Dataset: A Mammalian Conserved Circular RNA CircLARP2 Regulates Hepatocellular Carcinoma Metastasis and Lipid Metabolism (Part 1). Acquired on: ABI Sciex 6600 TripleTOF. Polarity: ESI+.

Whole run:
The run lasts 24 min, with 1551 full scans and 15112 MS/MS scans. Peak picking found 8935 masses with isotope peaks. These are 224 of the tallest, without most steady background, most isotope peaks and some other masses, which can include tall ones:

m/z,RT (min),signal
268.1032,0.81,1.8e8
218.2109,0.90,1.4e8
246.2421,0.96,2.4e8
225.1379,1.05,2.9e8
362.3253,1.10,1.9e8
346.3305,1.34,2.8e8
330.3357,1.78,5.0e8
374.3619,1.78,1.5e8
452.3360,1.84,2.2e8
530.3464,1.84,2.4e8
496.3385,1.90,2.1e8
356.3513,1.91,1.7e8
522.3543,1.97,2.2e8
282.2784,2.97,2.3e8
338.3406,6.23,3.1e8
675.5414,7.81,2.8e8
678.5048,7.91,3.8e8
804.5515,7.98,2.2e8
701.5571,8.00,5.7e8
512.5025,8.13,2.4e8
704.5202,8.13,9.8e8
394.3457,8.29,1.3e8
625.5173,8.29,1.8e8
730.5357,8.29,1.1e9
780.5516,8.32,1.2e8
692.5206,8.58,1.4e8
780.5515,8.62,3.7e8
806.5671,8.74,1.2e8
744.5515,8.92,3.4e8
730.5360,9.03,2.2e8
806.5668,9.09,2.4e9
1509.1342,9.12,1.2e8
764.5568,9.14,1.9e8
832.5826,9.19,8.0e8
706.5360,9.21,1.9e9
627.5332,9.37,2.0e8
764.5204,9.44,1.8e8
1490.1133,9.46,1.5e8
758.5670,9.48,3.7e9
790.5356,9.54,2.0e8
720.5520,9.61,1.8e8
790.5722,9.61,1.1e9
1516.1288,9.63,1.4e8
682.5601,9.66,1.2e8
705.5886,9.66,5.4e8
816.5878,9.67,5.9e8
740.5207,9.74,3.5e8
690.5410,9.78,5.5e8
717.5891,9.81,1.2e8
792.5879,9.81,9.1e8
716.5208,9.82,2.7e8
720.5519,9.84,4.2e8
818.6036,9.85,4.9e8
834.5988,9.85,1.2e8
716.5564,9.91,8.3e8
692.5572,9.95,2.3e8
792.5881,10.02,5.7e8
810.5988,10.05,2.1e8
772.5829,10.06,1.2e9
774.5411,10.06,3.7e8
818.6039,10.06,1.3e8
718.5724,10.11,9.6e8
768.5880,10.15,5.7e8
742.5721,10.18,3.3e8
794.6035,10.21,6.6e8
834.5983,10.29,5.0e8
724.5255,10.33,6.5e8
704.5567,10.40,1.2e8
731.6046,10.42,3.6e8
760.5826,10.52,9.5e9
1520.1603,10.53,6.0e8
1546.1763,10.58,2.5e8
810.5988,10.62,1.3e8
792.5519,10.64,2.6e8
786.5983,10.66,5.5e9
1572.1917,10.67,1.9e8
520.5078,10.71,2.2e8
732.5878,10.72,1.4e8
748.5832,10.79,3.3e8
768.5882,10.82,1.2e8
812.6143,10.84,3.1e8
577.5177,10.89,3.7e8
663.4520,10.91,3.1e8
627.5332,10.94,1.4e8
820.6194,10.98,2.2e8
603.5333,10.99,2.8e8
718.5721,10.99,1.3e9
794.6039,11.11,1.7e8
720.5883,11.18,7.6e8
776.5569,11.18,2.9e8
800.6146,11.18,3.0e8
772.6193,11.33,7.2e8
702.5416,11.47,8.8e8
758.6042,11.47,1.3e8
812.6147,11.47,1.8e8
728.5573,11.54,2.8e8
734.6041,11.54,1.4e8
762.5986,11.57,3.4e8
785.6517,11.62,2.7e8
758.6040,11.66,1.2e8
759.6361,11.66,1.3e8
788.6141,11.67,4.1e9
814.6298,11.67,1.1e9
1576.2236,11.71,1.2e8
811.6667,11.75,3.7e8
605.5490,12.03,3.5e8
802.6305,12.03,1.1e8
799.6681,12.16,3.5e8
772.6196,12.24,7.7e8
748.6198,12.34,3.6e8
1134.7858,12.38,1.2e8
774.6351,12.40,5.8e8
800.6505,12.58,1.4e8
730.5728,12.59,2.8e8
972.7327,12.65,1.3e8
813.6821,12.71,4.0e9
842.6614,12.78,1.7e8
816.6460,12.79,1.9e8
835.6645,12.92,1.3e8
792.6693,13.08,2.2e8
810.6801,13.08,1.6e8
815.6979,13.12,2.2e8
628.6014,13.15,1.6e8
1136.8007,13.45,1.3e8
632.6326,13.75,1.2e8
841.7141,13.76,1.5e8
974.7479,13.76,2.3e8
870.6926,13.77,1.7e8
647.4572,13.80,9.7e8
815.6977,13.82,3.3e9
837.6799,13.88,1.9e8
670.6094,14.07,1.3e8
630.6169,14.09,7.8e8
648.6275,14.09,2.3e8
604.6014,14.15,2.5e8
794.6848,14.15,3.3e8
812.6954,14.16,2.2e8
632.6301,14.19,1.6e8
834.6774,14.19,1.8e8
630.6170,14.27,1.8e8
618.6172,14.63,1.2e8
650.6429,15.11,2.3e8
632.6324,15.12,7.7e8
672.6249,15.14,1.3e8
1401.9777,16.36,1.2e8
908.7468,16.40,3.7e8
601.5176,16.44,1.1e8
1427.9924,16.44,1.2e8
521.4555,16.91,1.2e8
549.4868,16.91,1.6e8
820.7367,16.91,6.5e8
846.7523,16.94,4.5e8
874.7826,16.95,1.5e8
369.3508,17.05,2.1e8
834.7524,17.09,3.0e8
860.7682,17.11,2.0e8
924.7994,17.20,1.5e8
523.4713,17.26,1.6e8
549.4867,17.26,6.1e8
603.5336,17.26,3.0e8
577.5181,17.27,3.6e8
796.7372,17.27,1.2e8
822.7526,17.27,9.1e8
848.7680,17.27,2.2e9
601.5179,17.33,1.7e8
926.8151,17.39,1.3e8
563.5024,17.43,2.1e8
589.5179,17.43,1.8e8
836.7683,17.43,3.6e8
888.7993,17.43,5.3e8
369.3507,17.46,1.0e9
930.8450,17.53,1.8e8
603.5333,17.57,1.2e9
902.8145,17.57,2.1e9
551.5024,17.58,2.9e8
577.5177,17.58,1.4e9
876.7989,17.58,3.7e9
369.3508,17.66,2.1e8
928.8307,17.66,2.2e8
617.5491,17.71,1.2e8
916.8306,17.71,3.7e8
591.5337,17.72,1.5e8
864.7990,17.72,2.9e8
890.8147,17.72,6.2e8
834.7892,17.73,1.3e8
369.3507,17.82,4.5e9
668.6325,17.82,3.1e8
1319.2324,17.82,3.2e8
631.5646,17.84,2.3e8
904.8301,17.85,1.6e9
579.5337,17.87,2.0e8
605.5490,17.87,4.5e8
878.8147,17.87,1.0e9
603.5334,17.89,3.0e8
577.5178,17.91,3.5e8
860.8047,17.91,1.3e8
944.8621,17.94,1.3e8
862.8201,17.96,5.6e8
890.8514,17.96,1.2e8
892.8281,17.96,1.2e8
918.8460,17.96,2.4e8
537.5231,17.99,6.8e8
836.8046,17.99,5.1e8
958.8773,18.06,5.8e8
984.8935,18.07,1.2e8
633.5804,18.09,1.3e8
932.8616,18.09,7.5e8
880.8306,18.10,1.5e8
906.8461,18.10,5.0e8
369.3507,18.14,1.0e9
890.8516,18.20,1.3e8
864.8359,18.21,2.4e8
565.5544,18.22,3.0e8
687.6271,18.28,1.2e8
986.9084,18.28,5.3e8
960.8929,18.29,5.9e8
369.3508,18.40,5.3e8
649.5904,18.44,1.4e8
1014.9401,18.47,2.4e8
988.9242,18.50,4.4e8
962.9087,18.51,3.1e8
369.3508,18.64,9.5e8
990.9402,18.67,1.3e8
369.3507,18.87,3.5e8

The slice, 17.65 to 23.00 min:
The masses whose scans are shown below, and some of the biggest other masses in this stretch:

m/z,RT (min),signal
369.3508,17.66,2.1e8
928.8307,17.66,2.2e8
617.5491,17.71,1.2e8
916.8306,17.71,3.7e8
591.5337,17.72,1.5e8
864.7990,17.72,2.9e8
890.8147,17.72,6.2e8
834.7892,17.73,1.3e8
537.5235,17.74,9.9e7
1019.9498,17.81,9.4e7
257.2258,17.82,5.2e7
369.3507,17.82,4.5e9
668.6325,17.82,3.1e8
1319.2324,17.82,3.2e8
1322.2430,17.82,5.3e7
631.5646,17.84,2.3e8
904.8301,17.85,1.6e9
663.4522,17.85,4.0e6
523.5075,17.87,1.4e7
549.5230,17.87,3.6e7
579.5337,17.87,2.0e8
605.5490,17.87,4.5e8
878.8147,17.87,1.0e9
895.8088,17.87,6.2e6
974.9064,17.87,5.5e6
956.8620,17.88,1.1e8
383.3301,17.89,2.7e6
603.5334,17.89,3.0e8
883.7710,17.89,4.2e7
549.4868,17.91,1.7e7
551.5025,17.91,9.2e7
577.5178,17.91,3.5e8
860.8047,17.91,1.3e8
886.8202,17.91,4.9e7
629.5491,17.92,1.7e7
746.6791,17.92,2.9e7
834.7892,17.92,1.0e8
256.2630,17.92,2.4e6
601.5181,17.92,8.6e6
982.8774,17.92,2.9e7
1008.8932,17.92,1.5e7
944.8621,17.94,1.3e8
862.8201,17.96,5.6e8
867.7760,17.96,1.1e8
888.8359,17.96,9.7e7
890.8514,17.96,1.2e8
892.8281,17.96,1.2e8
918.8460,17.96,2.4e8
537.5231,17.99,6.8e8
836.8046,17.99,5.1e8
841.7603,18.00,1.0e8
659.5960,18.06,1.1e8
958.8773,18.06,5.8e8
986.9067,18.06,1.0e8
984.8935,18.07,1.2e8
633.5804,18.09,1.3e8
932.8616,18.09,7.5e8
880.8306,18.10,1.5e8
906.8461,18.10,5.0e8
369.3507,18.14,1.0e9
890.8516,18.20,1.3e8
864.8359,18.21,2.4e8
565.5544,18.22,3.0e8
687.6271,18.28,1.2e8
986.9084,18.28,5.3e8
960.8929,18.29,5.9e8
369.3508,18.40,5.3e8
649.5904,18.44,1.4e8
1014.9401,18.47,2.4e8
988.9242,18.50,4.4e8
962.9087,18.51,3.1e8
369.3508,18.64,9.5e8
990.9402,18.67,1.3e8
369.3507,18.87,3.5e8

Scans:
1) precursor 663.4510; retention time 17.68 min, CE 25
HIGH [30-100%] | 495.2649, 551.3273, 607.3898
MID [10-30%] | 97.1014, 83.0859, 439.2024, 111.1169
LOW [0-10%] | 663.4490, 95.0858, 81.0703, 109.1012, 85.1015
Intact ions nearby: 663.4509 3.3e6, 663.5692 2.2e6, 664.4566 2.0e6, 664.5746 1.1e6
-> [M+H]+ of C42H63O4P; probably Tris(2,4-di-tert-butylphenyl)phosphate, CC(C)(C)c1ccc(OP(=O)(Oc2ccc(C(C)(C)C)cc2C(C)(C)C)Oc2ccc(C(C)(C)C)cc2C(C)(C)C)c(C(C)(C)C)c1 or a near isomer. Likely class: Organic phosphoric acids and derivatives.
Possible structures for C42H63O4P [M+H]+ (probability):
  Tris(2,4-di-tert-butylphenyl)phosphate, CC(C)(C)c1ccc(OP(=O)(Oc2ccc(C(C)(C)C)cc2C(C)(C)C)Oc2ccc(C(C)(C)C)cc2C(C)(C)C)c(C(C)(C)C)c1 0.48
  tris(3,5-ditert-butylphenyl) phosphate, CC(C)(C)c1cc(OP(=O)(Oc2cc(C(C)(C)C)cc(C(C)(C)C)c2)Oc2cc(C(C)(C)C)cc(C(C)(C)C)c2)cc(C(C)(C)C)c1 0.04
  something else 0.48
Fragment ions:
  663.4490 C42H64O4P+ (precursor)
  607.3898 C38H56O4P+ (loss of C4H8)
  551.3273 C34H48O4P+
  495.2649 C30H40O4P+
  439.2024 C26H32O4P+
  111.1169 C8H15+
  109.1012 C8H13+
  97.1014 C7H13+
  95.0858 C7H11+
  85.1015 C6H13+
  83.0859 C6H11+
  81.0703 C6H9+

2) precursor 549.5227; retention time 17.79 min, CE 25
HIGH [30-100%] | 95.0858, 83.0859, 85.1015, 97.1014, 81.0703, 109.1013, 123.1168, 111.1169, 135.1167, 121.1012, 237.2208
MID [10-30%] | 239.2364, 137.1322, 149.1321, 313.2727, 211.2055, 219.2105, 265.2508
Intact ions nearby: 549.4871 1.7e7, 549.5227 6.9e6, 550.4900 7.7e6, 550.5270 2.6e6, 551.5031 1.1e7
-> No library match. Formula candidates: C36H69O3+ 0.91. If C36H69O3+: assigned ions: 239.2364 C16H31O+, 237.2208 C16H29O+, 219.2105 C16H27+, 211.2055 C14H27O+, 149.1321 C11H17+, 137.1322 C10H17+, 135.1167 C10H15+, 123.1168 C9H15+, 121.1012 C9H13+, 111.1169 C8H15+, 109.1013 C8H13+, 97.1014 C7H13+, 95.0858 C7H11+, 85.1015 C6H13+, 83.0859 C6H11+, 81.0703 C6H9+. The spectrum may be mixed.

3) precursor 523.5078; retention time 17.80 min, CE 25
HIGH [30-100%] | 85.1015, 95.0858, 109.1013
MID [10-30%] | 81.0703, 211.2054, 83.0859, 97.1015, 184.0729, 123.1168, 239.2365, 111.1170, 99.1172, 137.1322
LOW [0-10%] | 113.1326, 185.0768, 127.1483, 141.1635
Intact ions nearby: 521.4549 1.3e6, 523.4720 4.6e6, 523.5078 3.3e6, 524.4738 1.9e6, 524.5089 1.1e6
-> Best ion formula, uncertain: C34H67O3+. The spectrum may be mixed.
Fragment ions:
  239.2365 C16H31O+
  211.2054 C14H27O+
  141.1635 C10H21+
  137.1322 C10H17+
  127.1483 C9H19+
  123.1168 C9H15+
  113.1326 C8H17+
  111.1170 C8H15+
  109.1013 C8H13+
  99.1172 C7H15+
  97.1015 C7H13+
  95.0858 C7H11+
  85.1015 C6H13+
  83.0859 C6H11+
  81.0703 C6H9+

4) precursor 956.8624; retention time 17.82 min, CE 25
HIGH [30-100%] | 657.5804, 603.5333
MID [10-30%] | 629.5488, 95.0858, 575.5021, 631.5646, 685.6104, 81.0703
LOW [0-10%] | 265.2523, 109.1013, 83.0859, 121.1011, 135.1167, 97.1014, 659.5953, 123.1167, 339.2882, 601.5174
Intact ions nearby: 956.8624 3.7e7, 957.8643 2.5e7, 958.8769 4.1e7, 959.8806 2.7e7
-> Level 3: TG 58:4 | C61H110O6 | [M+NH4]+. Sum composition; the individual chains are not resolved.
Fragment ions:
  657.5804 C43H77O4+
  631.5646 C41H75O4+
  629.5488 C41H73O4+
  603.5333 C39H71O4+
  575.5021 C37H67O4+
  265.2523 C18H33O+
  135.1167 C10H15+
  123.1167 C9H15+
  121.1011 C9H13+
  109.1013 C8H13+
  97.1014 C7H13+
  95.0858 C7H11+
  83.0859 C6H11+
  81.0703 C6H9+

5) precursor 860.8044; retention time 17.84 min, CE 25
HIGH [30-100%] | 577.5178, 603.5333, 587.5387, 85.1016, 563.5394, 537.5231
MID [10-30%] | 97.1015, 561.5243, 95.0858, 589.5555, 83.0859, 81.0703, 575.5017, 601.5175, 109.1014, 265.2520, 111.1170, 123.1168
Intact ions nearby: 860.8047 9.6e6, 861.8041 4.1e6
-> C55H106NO5+; most likely C55H102O5 as [M+NH4]+. No structure assigned. Likely class: Glycerolipids.
Fragment ions:
  603.5333 C39H71O4+
  589.5555 C39H73O3+
  587.5387 C39H71O3+
  577.5178 C37H69O4+
  563.5394 C37H71O3+
  561.5243 C37H69O3+
  537.5231 C35H69O3+
  265.2520 C18H33O+
  123.1168 C9H15+
  111.1170 C8H15+
  109.1014 C8H13+
  97.1015 C7H13+
  95.0858 C7H11+
  85.1016 C6H13+
  83.0859 C6H11+
  81.0703 C6H9+

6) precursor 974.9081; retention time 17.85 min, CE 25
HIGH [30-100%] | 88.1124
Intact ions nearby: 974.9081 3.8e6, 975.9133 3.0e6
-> The ion is C62H120NO6+. Likely class: Glycerolipids.

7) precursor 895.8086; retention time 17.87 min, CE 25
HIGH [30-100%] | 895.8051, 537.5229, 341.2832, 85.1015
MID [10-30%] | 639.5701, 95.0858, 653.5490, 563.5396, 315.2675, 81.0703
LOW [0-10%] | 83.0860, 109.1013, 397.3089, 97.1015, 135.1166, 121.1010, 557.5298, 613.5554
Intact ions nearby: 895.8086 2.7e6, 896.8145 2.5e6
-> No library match. Formula: undetermined. Low-mass fragments fit 135.1166 C10H15+, 121.1010 C9H13+, 109.1013 C8H13+, 97.1015 C7H13+, 95.0858 C7H11+, 85.1015 C6H13+, 83.0860 C6H11+, 81.0703 C6H9+.

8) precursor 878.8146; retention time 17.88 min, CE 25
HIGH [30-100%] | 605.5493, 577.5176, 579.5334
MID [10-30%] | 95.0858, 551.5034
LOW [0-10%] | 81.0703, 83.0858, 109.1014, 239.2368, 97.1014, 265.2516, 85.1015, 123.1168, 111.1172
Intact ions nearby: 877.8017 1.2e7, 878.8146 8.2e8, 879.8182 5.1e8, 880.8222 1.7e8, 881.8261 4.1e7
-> [M+NH4]+ of TG 52:1, C55H104O6 (rule-based lipid annotation).
Fragment ions:
  605.5493 C39H73O4+
  579.5334 C37H71O4+
  577.5176 C37H69O4+
  551.5034 C35H67O4+
  239.2368 C16H31O+
  123.1168 C9H15+
  111.1172 C8H15+
  109.1014 C8H13+
  97.1014 C7H13+
  95.0858 C7H11+
  85.1015 C6H13+
  83.0858 C6H11+
  81.0703 C6H9+

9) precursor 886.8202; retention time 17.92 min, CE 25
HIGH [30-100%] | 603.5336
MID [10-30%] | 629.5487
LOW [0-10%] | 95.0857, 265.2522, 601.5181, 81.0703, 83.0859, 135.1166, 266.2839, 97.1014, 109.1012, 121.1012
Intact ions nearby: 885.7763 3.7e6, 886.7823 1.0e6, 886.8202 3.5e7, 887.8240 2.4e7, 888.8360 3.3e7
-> Best ion formula, uncertain: C57H108NO5+.
Fragment ions:
  629.5487 C41H73O4+
  603.5336 C39H71O4+
  601.5181 C39H69O4+
  266.2839 C18H36N+
  265.2522 C18H33O+
  135.1166 C10H15+
  121.1012 C9H13+
  109.1012 C8H13+
  97.1014 C7H13+
  95.0857 C7H11+
  83.0859 C6H11+
  81.0703 C6H9+

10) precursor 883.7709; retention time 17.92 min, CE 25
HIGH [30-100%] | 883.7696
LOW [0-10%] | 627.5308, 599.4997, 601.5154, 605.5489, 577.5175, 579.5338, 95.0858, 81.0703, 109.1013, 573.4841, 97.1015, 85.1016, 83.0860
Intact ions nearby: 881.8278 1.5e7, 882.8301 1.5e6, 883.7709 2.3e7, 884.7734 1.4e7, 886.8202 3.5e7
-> Elutes with scan 8, and together they fit one molecule, C55H104O6, as [M+NH4]+ there and [M+Na]+ here. So this ion is probably C55H104NaO6+.
Fragment ions:
  883.7696 C55H104NaO6+ (precursor)
  627.5308 C39H72NaO4+
  601.5154 C37H70NaO4+
  599.4997 C37H68NaO4+
  577.5175 C35H70NaO4+
  573.4841 C35H66NaO4+
  109.1013 C8H13+
  97.1015 C7H13+
  95.0858 C7H11+
  85.1016 C6H13+
  83.0860 C6H11+
  81.0703 C6H9+

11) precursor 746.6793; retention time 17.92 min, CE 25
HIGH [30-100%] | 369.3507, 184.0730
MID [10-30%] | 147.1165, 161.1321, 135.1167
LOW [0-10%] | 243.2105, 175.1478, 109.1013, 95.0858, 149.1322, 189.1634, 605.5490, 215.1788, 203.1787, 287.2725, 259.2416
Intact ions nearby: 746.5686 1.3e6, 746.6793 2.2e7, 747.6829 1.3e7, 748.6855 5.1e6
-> cholesteryl ester; CE 24:4; C51H84O2; [M+NH4]+.
Fragment ions:
  369.3507 C27H45+
  259.2416 C19H31+
  243.2105 C18H27+
  215.1788 C16H23+
  203.1787 C15H23+
  189.1634 C14H21+
  175.1478 C13H19+
  161.1321 C12H17+
  149.1322 C11H17+
  147.1165 C11H15+
  135.1167 C10H15+
  109.1013 C8H13+
  95.0858 C7H11+

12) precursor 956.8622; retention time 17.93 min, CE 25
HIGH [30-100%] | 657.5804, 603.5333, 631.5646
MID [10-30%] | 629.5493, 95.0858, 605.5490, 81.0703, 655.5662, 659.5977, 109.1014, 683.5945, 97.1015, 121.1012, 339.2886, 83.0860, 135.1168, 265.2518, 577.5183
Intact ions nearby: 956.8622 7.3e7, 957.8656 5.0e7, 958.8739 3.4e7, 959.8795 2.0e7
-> [M+NH4]+ of TG 58:4, C61H110O6 (rule-based lipid annotation).
Fragment ions:
  659.5977 C43H79O4+
  657.5804 C43H77O4+
  655.5662 C43H75O4+
  631.5646 C41H75O4+
  629.5493 C41H73O4+
  605.5490 C39H73O4+
  603.5333 C39H71O4+
  577.5183 C37H69O4+
  339.2886 C21H39O3+
  135.1168 C10H15+
  121.1012 C9H13+
  109.1014 C8H13+
  97.1015 C7H13+
  95.0858 C7H11+
  83.0860 C6H11+
  81.0703 C6H9+

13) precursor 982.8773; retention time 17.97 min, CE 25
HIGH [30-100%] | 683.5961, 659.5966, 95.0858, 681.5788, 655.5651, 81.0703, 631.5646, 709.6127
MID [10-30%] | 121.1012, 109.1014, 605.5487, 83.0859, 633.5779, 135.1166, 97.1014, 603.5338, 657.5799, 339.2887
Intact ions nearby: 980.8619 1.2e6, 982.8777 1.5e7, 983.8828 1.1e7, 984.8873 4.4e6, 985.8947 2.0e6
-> Level 3: TG 60:5 | C63H112O6 | [M+NH4]+.
Fragment ions:
  709.6127 C47H81O4+
  683.5961 C45H79O4+
  659.5966 C43H79O4+
  657.5799 C43H77O4+
  655.5651 C43H75O4+
  631.5646 C41H75O4+
  603.5338 C39H71O4+
  339.2887 C21H39O3+
  135.1166 C10H15+
  121.1012 C9H13+
  109.1014 C8H13+
  97.1014 C7H13+
  95.0858 C7H11+
  83.0859 C6H11+
  81.0703 C6H9+

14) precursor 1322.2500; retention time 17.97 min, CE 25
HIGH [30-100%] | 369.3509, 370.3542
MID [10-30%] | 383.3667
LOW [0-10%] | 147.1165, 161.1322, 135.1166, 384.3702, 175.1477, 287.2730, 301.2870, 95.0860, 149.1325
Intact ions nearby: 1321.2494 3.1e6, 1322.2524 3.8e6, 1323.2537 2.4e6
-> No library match. Formula: undetermined. Low-mass fragments fit 161.1322 C12H17+, 147.1165 C11H15+, 135.1166 C10H15+.

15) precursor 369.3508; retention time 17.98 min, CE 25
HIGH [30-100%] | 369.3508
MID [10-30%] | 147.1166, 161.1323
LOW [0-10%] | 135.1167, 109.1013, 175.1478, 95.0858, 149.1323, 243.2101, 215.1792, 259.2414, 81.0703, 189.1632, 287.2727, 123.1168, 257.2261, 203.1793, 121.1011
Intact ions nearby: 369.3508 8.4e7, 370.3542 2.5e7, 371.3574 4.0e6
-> The ion is C27H45+. Likely class: Steroids and steroid derivatives.
Fragment ions:
  369.3508 C27H45+ (precursor)
  287.2727 C21H35+ (loss of C6H10)
  259.2414 C19H31+
  257.2261 C19H29+
  243.2101 C18H27+
  215.1792 C16H23+
  203.1793 C15H23+
  189.1632 C14H21+
  175.1478 C13H19+
  161.1323 C12H17+
  149.1323 C11H17+
  147.1166 C11H15+
  135.1167 C10H15+
  123.1168 C9H15+
  121.1011 C9H13+
  109.1013 C8H13+
  95.0858 C7H11+
  81.0703 C6H9+

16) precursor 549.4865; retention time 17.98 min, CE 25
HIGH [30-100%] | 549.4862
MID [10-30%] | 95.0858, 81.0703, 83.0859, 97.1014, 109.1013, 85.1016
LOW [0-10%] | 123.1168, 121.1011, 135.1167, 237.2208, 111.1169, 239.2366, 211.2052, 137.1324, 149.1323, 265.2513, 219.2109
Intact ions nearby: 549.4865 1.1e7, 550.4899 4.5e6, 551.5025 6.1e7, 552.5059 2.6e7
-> The ion is C35H65O4+. Likely class: Glycerolipids.
Fragment ions:
  549.4862 C35H65O4+ (precursor)
  239.2366 C16H31O+
  237.2208 C16H29O+
  219.2109 C16H27+
  211.2052 C14H27O+
  149.1323 C11H17+
  137.1324 C10H17+
  135.1167 C10H15+
  123.1168 C9H15+
  121.1011 C9H13+
  111.1169 C8H15+
  109.1013 C8H13+
  97.1014 C7H13+
  95.0858 C7H11+
  85.1016 C6H13+
  83.0859 C6H11+
  81.0703 C6H9+

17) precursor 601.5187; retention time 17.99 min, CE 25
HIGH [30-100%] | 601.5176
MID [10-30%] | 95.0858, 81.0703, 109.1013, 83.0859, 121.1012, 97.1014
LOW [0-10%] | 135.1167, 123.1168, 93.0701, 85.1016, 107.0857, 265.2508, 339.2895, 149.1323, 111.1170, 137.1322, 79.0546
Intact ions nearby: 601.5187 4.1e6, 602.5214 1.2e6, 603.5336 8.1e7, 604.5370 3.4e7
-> C39H69O4+; most likely C39H70O5 as [M+H-H2O]+. No structure assigned. Likely class: Glycerolipids.
Fragment ions:
  601.5176 C39H69O4+ (precursor)
  339.2895 C21H39O3+
  149.1323 C11H17+
  137.1322 C10H17+
  135.1167 C10H15+
  123.1168 C9H15+
  121.1012 C9H13+
  111.1170 C8H15+
  109.1013 C8H13+
  107.0857 C8H11+
  97.1014 C7H13+
  95.0858 C7H11+
  93.0701 C7H9+
  85.1016 C6H13+
  83.0859 C6H11+
  81.0703 C6H9+
  79.0546 C6H7+

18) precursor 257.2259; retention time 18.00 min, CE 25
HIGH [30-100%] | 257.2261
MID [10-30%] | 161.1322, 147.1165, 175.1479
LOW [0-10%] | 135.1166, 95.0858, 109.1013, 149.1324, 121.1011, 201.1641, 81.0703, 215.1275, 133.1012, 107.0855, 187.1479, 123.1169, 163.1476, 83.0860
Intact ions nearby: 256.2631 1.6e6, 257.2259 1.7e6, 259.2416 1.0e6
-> Appears at about the same time as scan 15, whose fragments include this mass, so it may be a piece broken off in the ion source. From this scan alone: The ion is C19H29+. Likely class: Steroids and steroid derivatives.
Fragment ions:
  257.2261 C19H29+ (precursor)
  201.1641 C15H21+ (loss of C4H8)
  187.1479 C14H19+ (loss of C5H10)
  175.1479 C13H19+ (loss of C6H10)
  163.1476 C12H19+ (loss of C7H10)
  161.1322 C12H17+ (loss of C7H12)
  149.1324 C11H17+
  147.1165 C11H15+
  135.1166 C10H15+
  133.1012 C10H13+
  123.1169 C9H15+
  121.1011 C9H13+
  109.1013 C8H13+
  107.0855 C8H11+
  95.0858 C7H11+
  83.0860 C6H11+
  81.0703 C6H9+

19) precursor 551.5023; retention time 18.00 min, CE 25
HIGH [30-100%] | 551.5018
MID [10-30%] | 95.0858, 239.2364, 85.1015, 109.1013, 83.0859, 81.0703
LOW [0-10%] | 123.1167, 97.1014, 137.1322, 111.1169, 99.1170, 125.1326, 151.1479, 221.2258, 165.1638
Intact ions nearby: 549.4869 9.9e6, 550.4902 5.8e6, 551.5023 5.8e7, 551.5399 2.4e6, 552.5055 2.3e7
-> The ion is C35H67O4+. Likely class: Glycerolipids.
Fragment ions:
  551.5018 C35H67O4+ (precursor)
  239.2364 C16H31O+
  221.2258 C16H29+
  165.1638 C12H21+
  151.1479 C11H19+
  137.1322 C10H17+
  125.1326 C9H17+
  123.1167 C9H15+
  111.1169 C8H15+
  109.1013 C8H13+
  99.1170 C7H15+
  97.1014 C7H13+
  95.0858 C7H11+
  85.1015 C6H13+
  83.0859 C6H11+
  81.0703 C6H9+

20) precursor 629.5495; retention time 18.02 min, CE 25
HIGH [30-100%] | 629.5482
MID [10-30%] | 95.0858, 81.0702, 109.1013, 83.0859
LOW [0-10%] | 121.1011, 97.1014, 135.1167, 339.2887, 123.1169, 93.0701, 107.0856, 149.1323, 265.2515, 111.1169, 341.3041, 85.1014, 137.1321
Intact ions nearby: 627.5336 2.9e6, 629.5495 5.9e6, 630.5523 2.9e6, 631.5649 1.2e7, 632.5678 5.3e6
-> The ion is C41H73O4+. Likely class: Glycerolipids.
Fragment ions:
  629.5482 C41H73O4+ (precursor)
  341.3041 C21H41O3+
  339.2887 C21H39O3+
  149.1323 C11H17+
  137.1321 C10H17+
  135.1167 C10H15+
  123.1169 C9H15+
  121.1011 C9H13+
  111.1169 C8H15+
  109.1013 C8H13+
  107.0856 C8H11+
  97.1014 C7H13+
  95.0858 C7H11+
  93.0701 C7H9+
  85.1014 C6H13+
  83.0859 C6H11+
  81.0702 C6H9+

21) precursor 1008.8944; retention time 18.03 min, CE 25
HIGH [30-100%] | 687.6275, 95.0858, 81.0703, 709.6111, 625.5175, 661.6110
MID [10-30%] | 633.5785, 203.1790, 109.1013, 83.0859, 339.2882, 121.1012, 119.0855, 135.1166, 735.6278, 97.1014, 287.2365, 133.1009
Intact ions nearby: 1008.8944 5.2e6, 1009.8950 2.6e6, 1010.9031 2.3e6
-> C65H118NO6+; most likely C65H114O6 as [M+NH4]+. No structure assigned. Likely class: Glycerolipids.
Fragment ions:
  735.6278 C49H83O4+
  709.6111 C47H81O4+
  687.6275 C45H83O4+
  625.5175 C41H69O4+
  287.2365 C20H31O+
  203.1790 C15H23+
  135.1166 C10H15+
  133.1009 C10H13+
  121.1012 C9H13+
  119.0855 C9H11+
  109.1013 C8H13+
  97.1014 C7H13+
  95.0858 C7H11+
  83.0859 C6H11+
  81.0703 C6H9+

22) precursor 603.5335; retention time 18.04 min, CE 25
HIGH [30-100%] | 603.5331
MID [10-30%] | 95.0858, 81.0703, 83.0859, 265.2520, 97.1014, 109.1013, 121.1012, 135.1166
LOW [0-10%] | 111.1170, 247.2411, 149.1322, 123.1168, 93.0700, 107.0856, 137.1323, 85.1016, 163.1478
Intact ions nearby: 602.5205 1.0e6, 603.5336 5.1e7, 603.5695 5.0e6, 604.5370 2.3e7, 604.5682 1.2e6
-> The ion is C39H71O4+. Likely class: Glycerolipids.
Fragment ions:
  603.5331 C39H71O4+ (precursor)
  265.2520 C18H33O+
  163.1478 C12H19+
  149.1322 C11H17+
  137.1323 C10H17+
  135.1166 C10H15+
  123.1168 C9H15+
  121.1012 C9H13+
  111.1170 C8H15+
  109.1013 C8H13+
  107.0856 C8H11+
  97.1014 C7H13+
  95.0858 C7H11+
  93.0700 C7H9+
  85.1016 C6H13+
  83.0859 C6H11+
  81.0703 C6H9+

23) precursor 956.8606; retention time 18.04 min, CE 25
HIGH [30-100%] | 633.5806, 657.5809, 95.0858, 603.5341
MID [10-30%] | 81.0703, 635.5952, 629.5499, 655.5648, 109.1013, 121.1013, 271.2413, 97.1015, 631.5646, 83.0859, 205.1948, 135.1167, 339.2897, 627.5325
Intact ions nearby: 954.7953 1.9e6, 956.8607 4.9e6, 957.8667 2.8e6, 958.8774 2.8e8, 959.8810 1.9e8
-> Best ion formula, uncertain: C61H114NO6+.
Fragment ions:
  657.5809 C43H77O4+
  655.5648 C43H75O4+
  633.5806 C41H77O4+
  631.5646 C41H75O4+
  629.5499 C41H73O4+
  603.5341 C39H71O4+
  339.2897 C21H39O3+
  271.2413 C20H31+
  205.1948 C15H25+
  135.1167 C10H15+
  121.1013 C9H13+
  109.1013 C8H13+
  97.1015 C7H13+
  95.0858 C7H11+
  83.0859 C6H11+
  81.0703 C6H9+

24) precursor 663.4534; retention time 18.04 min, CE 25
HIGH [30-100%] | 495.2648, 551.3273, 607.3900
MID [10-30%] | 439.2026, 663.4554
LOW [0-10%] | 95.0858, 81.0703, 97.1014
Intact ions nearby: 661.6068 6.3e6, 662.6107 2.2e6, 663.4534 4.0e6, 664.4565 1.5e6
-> Putatively Tris(2,4-di-tert-butylphenyl)phosphate (C42H63O4P, [M+H]+): CC(C)(C)c1ccc(OP(=O)(Oc2ccc(C(C)(C)C)cc2C(C)(C)C)Oc2ccc(C(C)(C)C)cc2C(C)(C)C)c(C(C)(C)C)c1. Class: Organic acids and derivatives / Organic phosphoric acids and derivatives.
Fragment ions:
  663.4554 C42H64O4P+ (precursor)
  607.3900 C38H56O4P+ (loss of C4H8)
  551.3273 C34H48O4P+
  495.2648 C30H40O4P+
  439.2026 C26H32O4P+

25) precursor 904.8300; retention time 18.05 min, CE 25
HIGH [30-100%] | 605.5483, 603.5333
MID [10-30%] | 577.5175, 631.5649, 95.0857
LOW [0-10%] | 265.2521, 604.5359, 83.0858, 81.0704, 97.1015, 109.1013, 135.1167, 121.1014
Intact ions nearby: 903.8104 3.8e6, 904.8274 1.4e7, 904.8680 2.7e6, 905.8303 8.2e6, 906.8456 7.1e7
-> Level 3: TG 54:2 | C57H106O6 | [M+NH4]+.
Fragment ions:
  631.5649 C41H75O4+
  603.5333 C39H71O4+
  265.2521 C18H33O+
  135.1167 C10H15+
  121.1014 C9H13+
  109.1013 C8H13+
  97.1015 C7H13+
  95.0857 C7H11+
  83.0858 C6H11+
  81.0704 C6H9+

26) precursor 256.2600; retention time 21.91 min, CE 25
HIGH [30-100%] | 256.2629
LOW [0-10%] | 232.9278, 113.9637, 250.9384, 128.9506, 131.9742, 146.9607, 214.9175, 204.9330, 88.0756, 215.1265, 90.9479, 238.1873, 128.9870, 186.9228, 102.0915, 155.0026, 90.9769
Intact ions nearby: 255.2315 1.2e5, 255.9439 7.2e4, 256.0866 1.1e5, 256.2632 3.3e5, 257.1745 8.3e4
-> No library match. Formula: undetermined.

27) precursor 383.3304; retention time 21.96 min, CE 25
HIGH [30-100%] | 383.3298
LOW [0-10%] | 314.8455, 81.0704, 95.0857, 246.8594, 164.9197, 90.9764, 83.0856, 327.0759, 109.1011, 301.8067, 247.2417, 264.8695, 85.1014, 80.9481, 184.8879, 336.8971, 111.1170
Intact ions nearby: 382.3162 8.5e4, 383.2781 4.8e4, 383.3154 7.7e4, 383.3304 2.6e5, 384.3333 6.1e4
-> Best ion formula, uncertain: C27H43O+. This spectrum alone may not be enough to confirm it.

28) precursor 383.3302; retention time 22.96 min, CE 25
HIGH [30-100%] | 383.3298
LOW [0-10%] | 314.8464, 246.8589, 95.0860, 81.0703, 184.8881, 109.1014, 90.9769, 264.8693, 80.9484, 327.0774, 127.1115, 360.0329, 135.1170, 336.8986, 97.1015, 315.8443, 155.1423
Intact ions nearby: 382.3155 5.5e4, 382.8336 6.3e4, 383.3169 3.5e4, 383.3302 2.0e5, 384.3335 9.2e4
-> Best ion formula, uncertain: C27H43O+. This spectrum alone may not be enough to confirm it.

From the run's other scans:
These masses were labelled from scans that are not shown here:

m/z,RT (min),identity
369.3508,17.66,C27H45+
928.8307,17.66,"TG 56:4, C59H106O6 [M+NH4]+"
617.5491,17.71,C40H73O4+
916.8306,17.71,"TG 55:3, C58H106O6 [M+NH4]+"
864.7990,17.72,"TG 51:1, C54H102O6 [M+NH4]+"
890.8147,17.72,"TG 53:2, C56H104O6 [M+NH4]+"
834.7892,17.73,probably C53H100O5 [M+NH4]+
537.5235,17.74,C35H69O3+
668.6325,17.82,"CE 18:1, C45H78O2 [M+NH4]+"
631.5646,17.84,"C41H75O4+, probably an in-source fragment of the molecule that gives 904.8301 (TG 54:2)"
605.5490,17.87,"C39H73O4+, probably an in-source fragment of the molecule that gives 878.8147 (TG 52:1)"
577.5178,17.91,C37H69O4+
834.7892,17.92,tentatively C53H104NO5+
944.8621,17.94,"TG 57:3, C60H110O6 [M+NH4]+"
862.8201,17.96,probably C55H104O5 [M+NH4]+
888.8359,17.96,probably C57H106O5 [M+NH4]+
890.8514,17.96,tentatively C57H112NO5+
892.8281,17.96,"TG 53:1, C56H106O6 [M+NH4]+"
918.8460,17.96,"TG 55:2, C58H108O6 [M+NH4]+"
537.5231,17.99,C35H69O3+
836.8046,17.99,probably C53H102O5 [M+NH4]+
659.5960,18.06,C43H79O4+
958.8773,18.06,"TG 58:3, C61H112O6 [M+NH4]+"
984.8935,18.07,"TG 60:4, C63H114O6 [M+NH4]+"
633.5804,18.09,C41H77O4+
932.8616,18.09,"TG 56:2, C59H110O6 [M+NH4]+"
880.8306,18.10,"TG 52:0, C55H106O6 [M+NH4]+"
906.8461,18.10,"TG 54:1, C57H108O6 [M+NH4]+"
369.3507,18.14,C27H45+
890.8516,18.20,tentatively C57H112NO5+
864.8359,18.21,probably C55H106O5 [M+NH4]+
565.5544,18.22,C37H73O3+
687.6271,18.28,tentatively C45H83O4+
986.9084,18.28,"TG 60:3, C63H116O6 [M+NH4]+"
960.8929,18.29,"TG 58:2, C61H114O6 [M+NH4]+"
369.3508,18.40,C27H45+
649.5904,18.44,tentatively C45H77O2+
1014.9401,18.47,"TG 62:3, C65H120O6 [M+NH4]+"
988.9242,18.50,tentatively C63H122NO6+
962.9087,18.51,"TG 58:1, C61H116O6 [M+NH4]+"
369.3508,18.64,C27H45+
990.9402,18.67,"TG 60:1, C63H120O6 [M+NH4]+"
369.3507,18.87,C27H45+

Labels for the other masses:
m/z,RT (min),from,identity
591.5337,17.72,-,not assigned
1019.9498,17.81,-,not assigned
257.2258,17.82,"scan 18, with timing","C19H29+, probably an in-source fragment of the molecule that gives 369.3507 (C27H45+)"
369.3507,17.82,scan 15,C27H45+
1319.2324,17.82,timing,probably [2M+NH4]+ of the molecule that gives 668.6325 (CE 18:1)
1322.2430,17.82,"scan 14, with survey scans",probably an isotope peak of 1319.2324
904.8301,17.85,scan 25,"TG 54:2, C57H106O6 [M+NH4]+"
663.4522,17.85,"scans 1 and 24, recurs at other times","likely Tris(2,4-di-tert-butylphenyl)phosphate or an isomer, C42H63O4P [M+H]+, usually a lab contaminant (perhaps background, or a peak's tail)"
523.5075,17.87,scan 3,tentatively C34H67O3+ (the spectrum may be mixed)
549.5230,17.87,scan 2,not assigned
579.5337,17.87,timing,probably an in-source fragment of the molecule that gives 878.8147 (TG 52:1)
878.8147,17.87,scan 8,"TG 52:1, C55H104O6 [M+NH4]+"
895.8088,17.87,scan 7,not assigned
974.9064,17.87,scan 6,C62H120NO6+
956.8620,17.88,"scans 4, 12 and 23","TG 58:4, C61H110O6 [M+NH4]+"
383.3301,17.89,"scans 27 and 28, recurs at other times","tentatively C27H43O+ (perhaps background, or a peak's tail)"
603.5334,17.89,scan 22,C39H71O4+
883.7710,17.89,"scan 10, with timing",probably [M+Na]+ of the molecule that gives 878.8147 (TG 52:1)
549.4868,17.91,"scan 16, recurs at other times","C35H65O4+ (perhaps background, or a peak's tail)"
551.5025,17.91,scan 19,C35H67O4+
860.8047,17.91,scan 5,probably C55H102O5 [M+NH4]+
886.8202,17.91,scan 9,tentatively C57H108NO5+
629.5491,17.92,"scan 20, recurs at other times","C41H73O4+ (perhaps background, or a peak's tail)"
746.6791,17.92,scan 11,"CE 24:4, C51H84O2 [M+NH4]+"
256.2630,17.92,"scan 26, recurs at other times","not assigned (perhaps background, or a peak's tail)"
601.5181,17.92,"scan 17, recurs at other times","probably C39H70O5 [M+H-H2O]+ (perhaps background, or a peak's tail)"
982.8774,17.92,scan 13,"TG 60:5, C63H112O6 [M+NH4]+"
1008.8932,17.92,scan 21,probably C65H114O6 [M+NH4]+
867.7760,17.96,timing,probably [M+Na]+ of the molecule that gives 862.8201 (C55H104O5)
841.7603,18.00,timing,probably [M+Na]+ of the molecule that gives 836.8046 (C53H102O5)
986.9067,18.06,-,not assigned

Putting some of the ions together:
- At 17.82 min, 2 masses probably come from one molecule, CE 18:1 (C45H78O2): 668.6325 [M+NH4]+ and 1319.2324 [2M+NH4]+.
- At 17.85 min, 2 masses probably come from one molecule, TG 54:2 (C57H106O6): 904.8301 [M+NH4]+ and 631.5646 fragment.
- At 17.87 min, 4 masses probably come from one molecule, TG 52:1 (C55H104O6): 878.8147 [M+NH4]+, 883.7710 [M+Na]+, 579.5337 fragment and 605.5490 fragment.
- At 17.96 min, 2 masses probably come from one molecule, C55H104O5: 862.8201 [M+NH4]+ and 867.7760 [M+Na]+.
- At 17.99 min, 2 masses probably come from one molecule, C53H102O5: 836.8046 [M+NH4]+ and 841.7603 [M+Na]+.